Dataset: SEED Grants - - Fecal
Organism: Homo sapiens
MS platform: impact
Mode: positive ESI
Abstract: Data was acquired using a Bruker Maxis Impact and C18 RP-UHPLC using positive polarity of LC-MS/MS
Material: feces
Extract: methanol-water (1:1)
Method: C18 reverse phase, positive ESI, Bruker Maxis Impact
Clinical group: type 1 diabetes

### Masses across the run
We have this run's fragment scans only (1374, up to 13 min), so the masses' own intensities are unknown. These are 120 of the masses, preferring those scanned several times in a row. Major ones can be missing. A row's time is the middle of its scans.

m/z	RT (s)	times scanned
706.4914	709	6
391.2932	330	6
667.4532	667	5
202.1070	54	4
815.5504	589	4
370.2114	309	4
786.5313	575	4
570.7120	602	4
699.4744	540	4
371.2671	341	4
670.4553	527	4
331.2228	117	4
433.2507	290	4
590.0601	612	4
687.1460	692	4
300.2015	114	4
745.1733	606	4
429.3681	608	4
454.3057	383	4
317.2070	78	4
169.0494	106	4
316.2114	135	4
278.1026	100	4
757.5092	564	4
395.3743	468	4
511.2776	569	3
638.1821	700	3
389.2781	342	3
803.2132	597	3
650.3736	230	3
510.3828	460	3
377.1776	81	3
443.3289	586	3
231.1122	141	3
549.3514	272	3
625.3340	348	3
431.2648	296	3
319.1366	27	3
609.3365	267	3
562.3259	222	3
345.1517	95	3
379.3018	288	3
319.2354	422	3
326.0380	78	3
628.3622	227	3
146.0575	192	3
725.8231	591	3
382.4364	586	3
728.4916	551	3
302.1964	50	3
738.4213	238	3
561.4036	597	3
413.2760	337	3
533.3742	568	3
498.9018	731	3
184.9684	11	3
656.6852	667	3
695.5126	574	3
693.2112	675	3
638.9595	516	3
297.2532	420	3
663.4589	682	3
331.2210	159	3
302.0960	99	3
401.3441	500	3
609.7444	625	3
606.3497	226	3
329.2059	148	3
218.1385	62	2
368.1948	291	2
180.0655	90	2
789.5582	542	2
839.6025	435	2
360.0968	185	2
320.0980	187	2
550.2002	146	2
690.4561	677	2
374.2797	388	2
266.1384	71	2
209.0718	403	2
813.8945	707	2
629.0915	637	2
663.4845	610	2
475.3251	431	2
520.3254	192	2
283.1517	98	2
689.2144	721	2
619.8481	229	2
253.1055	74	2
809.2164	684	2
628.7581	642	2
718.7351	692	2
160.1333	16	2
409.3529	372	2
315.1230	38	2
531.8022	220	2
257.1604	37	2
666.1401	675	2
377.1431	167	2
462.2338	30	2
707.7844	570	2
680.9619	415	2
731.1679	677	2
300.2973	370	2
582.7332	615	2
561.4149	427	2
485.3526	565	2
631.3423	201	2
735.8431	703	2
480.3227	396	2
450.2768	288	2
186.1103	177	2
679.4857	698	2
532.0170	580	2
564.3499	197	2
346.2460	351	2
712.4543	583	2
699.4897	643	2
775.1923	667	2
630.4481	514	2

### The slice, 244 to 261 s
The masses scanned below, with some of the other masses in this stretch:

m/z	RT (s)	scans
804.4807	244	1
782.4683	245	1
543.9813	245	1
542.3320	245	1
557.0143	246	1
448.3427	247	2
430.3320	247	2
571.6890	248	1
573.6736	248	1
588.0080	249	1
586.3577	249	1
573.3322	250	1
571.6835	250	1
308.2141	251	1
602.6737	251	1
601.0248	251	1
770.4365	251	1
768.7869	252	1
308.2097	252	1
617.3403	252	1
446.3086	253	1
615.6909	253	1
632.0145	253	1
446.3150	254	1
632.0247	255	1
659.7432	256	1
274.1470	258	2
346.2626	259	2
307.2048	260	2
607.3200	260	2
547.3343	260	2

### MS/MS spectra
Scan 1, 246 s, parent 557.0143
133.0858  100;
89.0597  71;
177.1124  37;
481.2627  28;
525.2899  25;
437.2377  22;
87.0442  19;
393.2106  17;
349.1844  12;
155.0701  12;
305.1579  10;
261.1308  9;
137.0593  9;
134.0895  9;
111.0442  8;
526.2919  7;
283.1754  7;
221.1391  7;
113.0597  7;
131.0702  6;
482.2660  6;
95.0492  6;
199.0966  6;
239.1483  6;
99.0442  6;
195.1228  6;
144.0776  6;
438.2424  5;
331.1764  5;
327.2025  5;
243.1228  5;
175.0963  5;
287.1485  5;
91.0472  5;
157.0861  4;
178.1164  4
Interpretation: Small ions: 89.0597 C4H9O2+, 87.0442 C4H7O2+. Possible markers: 89.0597 (polyethylene glycol unit). No formula scored well. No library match.

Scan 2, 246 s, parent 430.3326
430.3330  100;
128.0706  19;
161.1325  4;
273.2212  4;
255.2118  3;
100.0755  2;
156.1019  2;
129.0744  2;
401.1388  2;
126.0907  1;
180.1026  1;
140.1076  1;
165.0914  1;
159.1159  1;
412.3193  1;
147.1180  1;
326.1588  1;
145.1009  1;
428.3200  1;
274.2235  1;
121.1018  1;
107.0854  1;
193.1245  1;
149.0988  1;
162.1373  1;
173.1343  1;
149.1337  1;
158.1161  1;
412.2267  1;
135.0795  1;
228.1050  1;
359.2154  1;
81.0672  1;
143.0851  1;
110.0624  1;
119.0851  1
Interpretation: Likely formula C27H43NO3 ([M+H]+, ion C27H44NO3+). Class: Steroids and steroid derivatives.
Assigned peaks: 100.0755 = C5H10NO+ | 121.1018 = C9H13+ | 126.0907 = C7H12NO+ | 128.0706 = C6H10NO2+ | 140.1076 = C8H14NO+ | 145.1009 = C11H13+ | 147.1180 = C11H15+ | 156.1019 = C8H14NO2+ | 159.1159 = C12H15+ | 161.1325 = C12H17+ | 165.0914 = C10H13O2+ | 180.1026 = C10H14NO2+ | 255.2118 = C19H27+ loss of C8H17NO3 | 273.2212 = C19H29O+ loss of C8H15NO2 | 412.3193 = C27H42NO2+ loss of H2O | 430.3330 = C27H44NO3+ precursor

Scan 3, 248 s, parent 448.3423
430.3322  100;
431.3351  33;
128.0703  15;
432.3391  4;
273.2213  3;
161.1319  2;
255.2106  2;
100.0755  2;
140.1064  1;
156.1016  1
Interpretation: The ion is C27H46NO4+. Class: Steroids and steroid derivatives.
Assigned peaks: 128.0703 = C6H10NO2+ | 430.3322 = C27H44NO3+ loss of H2O

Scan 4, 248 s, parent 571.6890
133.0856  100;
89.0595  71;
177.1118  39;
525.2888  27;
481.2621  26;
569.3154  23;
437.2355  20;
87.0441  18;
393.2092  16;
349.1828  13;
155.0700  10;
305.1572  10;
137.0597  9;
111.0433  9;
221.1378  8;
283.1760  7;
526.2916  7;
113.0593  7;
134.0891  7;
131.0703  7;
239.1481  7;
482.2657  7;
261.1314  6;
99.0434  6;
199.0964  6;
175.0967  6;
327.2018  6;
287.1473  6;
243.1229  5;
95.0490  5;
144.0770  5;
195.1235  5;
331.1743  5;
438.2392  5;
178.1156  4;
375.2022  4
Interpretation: Small ions: 89.0595 C4H9O2+, 87.0441 C4H7O2+. Possible markers: 89.0595 (polyethylene glycol unit). No formula scored well. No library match.

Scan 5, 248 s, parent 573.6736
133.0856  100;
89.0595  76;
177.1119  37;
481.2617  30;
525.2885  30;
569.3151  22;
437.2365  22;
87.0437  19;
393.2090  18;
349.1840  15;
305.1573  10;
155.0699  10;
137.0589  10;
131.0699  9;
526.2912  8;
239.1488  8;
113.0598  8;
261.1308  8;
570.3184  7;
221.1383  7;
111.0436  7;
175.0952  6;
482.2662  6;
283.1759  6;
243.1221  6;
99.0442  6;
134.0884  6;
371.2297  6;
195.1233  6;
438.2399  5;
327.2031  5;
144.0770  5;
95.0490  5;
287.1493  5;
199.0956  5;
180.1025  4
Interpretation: Small ions: 89.0595 C4H9O2+, 87.0437 C4H7O2+. Possible markers: 89.0595 (polyethylene glycol unit). No formula scored well. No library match.

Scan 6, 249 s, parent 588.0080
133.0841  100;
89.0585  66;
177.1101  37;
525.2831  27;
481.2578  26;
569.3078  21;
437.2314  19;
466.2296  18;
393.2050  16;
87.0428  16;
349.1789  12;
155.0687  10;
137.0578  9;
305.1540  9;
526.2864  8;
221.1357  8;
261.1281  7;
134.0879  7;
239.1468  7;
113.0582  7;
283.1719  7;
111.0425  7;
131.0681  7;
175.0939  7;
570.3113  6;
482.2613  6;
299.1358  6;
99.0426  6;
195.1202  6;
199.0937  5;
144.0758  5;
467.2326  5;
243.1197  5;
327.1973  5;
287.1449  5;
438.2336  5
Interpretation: Small ions: 89.0585 C4H9O2+, 87.0428 C4H7O2+. Possible markers: 89.0585 (polyethylene glycol unit). No formula scored well. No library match.

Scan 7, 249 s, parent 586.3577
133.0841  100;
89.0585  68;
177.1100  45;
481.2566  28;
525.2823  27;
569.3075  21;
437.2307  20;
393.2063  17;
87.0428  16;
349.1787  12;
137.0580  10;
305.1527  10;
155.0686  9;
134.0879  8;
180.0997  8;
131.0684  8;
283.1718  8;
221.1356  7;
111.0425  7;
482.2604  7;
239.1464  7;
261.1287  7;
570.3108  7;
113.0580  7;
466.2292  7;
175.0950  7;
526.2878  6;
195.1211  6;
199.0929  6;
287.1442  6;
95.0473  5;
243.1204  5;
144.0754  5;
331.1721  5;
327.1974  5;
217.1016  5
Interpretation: Small ions: 89.0585 C4H9O2+, 87.0428 C4H7O2+. Possible markers: 89.0585 (polyethylene glycol unit). No formula scored well. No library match.

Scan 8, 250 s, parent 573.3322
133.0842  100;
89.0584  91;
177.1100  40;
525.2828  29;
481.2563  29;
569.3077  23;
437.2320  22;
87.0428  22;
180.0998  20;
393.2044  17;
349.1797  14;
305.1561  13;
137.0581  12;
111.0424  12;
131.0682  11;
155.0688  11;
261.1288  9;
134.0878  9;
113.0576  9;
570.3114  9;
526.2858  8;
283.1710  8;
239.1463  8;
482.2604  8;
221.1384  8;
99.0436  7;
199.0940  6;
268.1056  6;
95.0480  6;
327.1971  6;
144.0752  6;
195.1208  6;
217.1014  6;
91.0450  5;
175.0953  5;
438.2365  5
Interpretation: Small ions: 144.0752 C5H10N3O2+, 89.0584 C4H9O2+, 87.0428 C4H7O2+. Possible markers: 89.0584 (polyethylene glycol unit). No formula scored well. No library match.

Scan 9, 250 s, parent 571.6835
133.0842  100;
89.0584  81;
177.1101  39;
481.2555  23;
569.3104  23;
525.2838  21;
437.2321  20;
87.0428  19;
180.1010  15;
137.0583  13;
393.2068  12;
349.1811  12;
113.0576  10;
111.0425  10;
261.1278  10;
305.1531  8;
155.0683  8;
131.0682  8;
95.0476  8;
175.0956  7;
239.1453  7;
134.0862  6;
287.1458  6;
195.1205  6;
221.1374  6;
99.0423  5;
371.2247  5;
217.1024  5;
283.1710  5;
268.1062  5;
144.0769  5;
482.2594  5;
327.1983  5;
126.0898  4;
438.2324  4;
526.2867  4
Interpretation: Small ions: 89.0584 C4H9O2+, 87.0428 C4H7O2+. Possible markers: 89.0584 (polyethylene glycol unit). No formula scored well. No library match.

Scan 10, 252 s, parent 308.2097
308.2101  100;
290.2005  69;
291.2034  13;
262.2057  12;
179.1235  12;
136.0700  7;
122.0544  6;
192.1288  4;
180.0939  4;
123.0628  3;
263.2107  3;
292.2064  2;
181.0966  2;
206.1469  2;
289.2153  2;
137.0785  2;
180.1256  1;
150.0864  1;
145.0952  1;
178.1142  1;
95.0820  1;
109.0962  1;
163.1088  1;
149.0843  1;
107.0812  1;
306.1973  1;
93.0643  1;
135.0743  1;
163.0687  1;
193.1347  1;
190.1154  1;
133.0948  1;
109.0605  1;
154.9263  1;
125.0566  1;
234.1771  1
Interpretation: Neutral losses: H2O to 290.2005, CH2O2 to 262.2057. No formula scored well. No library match.

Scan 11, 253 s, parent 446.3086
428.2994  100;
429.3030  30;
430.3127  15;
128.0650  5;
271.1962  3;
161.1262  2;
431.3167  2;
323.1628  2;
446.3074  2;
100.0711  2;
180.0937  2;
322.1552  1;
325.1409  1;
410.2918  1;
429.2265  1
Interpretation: Neutral losses: H2O to 428.2994. Tentative formulas, best first: C27H44NO2S+ 0.21. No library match.

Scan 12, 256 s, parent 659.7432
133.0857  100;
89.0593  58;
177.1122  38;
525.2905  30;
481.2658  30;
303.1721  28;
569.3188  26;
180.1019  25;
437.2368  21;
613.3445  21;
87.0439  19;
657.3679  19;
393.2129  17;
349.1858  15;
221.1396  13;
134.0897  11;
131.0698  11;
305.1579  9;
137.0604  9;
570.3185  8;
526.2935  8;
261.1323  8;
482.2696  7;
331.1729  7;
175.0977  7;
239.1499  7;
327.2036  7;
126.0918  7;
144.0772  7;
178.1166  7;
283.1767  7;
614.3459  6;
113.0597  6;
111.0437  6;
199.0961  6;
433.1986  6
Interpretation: Small ions: 89.0593 C4H9O2+, 87.0439 C4H7O2+. Possible markers: 89.0593 (polyethylene glycol unit). No formula scored well. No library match.

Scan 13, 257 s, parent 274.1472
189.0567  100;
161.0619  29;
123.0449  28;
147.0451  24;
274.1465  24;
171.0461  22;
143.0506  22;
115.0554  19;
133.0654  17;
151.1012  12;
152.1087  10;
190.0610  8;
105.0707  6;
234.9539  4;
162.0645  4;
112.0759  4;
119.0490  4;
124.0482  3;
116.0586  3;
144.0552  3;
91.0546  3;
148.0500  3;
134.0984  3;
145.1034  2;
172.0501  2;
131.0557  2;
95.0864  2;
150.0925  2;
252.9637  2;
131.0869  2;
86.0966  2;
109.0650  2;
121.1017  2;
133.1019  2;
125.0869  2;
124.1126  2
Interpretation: Tentatively O=C(C=CC=Cc1ccc(O)c(O)c1)N1CCCCC1 (C16H19NO3, [M+H]+).
Chance of each structure for C16H19NO3 [M+H]+: O=C(C=CC=Cc1ccc(O)c(O)c1)N1CCCCC1 (65%) | O=C(C=CC=Cc1cccc(O)c1O)N1CCCCC1 (in silico) (3%) | none of these (32%)
Assigned peaks: 105.0707 = C8H9+ loss of C8H11NO3 | 115.0554 = C9H7+ loss of C7H13NO3 | 123.0449 = C7H7O2+ loss of C9H13NO | 133.0654 = C9H9O+ loss of C7H11NO2 | 143.0506 = C10H7O+ loss of C6H13NO2 | 147.0451 = C9H7O2+ loss of C7H13NO | 152.1087 = C9H14NO+ loss of C7H6O2 | 161.0619 = C10H9O2+ loss of C6H11NO | 171.0461 = C11H7O2+ loss of C5H13NO | 189.0567 = C11H9O3+ loss of C5H11N | 274.1465 = C16H20NO3+ precursor

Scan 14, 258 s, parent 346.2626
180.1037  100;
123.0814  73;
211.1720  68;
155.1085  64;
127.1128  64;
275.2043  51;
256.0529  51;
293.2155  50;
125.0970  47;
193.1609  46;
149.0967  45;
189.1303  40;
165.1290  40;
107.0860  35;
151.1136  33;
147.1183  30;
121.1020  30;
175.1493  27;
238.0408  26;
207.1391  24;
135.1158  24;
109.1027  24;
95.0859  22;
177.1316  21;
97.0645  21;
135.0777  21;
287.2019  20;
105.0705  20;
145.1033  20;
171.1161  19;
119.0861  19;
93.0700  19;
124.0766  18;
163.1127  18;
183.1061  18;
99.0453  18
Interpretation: Small ions: 121.1020 C9H13+, 109.1027 C8H13+. Tentative formulas, best first: C18H36NO5+ 0.09. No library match.

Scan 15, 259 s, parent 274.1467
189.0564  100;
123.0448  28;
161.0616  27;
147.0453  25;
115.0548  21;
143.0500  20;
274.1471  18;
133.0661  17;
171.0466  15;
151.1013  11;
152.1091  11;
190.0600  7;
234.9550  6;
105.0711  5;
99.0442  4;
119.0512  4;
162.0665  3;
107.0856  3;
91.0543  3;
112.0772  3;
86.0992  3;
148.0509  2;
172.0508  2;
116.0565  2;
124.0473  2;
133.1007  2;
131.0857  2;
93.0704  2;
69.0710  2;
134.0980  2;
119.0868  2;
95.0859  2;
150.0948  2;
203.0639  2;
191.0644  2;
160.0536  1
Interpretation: Tentatively O=C(C=CC=Cc1ccc(O)c(O)c1)N1CCCCC1 (C16H19NO3, [M+H]+).
Chance of each structure for C16H19NO3 [M+H]+: O=C(C=CC=Cc1ccc(O)c(O)c1)N1CCCCC1 (65%) | O=C(C=CC=Cc1cccc(O)c1O)N1CCCCC1 (in silico) (3%) | none of these (32%)
Assigned peaks: 105.0711 = C8H9+ loss of C8H11NO3 | 115.0548 = C9H7+ loss of C7H13NO3 | 123.0448 = C7H7O2+ loss of C9H13NO | 133.0661 = C9H9O+ loss of C7H11NO2 | 143.0500 = C10H7O+ loss of C6H13NO2 | 147.0453 = C9H7O2+ loss of C7H13NO | 152.1091 = C9H14NO+ loss of C7H6O2 | 161.0616 = C10H9O2+ loss of C6H11NO | 189.0564 = C11H9O3+ loss of C5H11N | 274.1471 = C16H20NO3+ precursor

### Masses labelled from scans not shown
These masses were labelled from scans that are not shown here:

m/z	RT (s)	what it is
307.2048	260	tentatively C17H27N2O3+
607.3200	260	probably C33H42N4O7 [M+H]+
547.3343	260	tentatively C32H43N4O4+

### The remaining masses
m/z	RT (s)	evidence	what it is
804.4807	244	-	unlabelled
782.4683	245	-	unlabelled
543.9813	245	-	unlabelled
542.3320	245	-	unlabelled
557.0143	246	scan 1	unlabelled
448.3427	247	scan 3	C27H46NO4+
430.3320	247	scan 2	probably C27H43NO3 [M+H]+
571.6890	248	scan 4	unlabelled
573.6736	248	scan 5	unlabelled
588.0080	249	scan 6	unlabelled
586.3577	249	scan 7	unlabelled
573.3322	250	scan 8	unlabelled
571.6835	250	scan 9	unlabelled
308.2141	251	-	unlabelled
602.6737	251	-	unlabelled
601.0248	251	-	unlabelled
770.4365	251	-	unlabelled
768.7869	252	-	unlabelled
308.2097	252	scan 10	unlabelled
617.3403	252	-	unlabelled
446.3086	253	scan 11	unlabelled
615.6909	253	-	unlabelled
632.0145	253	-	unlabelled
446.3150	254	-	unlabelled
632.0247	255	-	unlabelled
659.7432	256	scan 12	unlabelled
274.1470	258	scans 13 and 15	tentatively O=C(C=CC=Cc1ccc(O)c(O)c1)N1CCCCC1, C16H19NO3 [M+H]+
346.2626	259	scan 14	unlabelled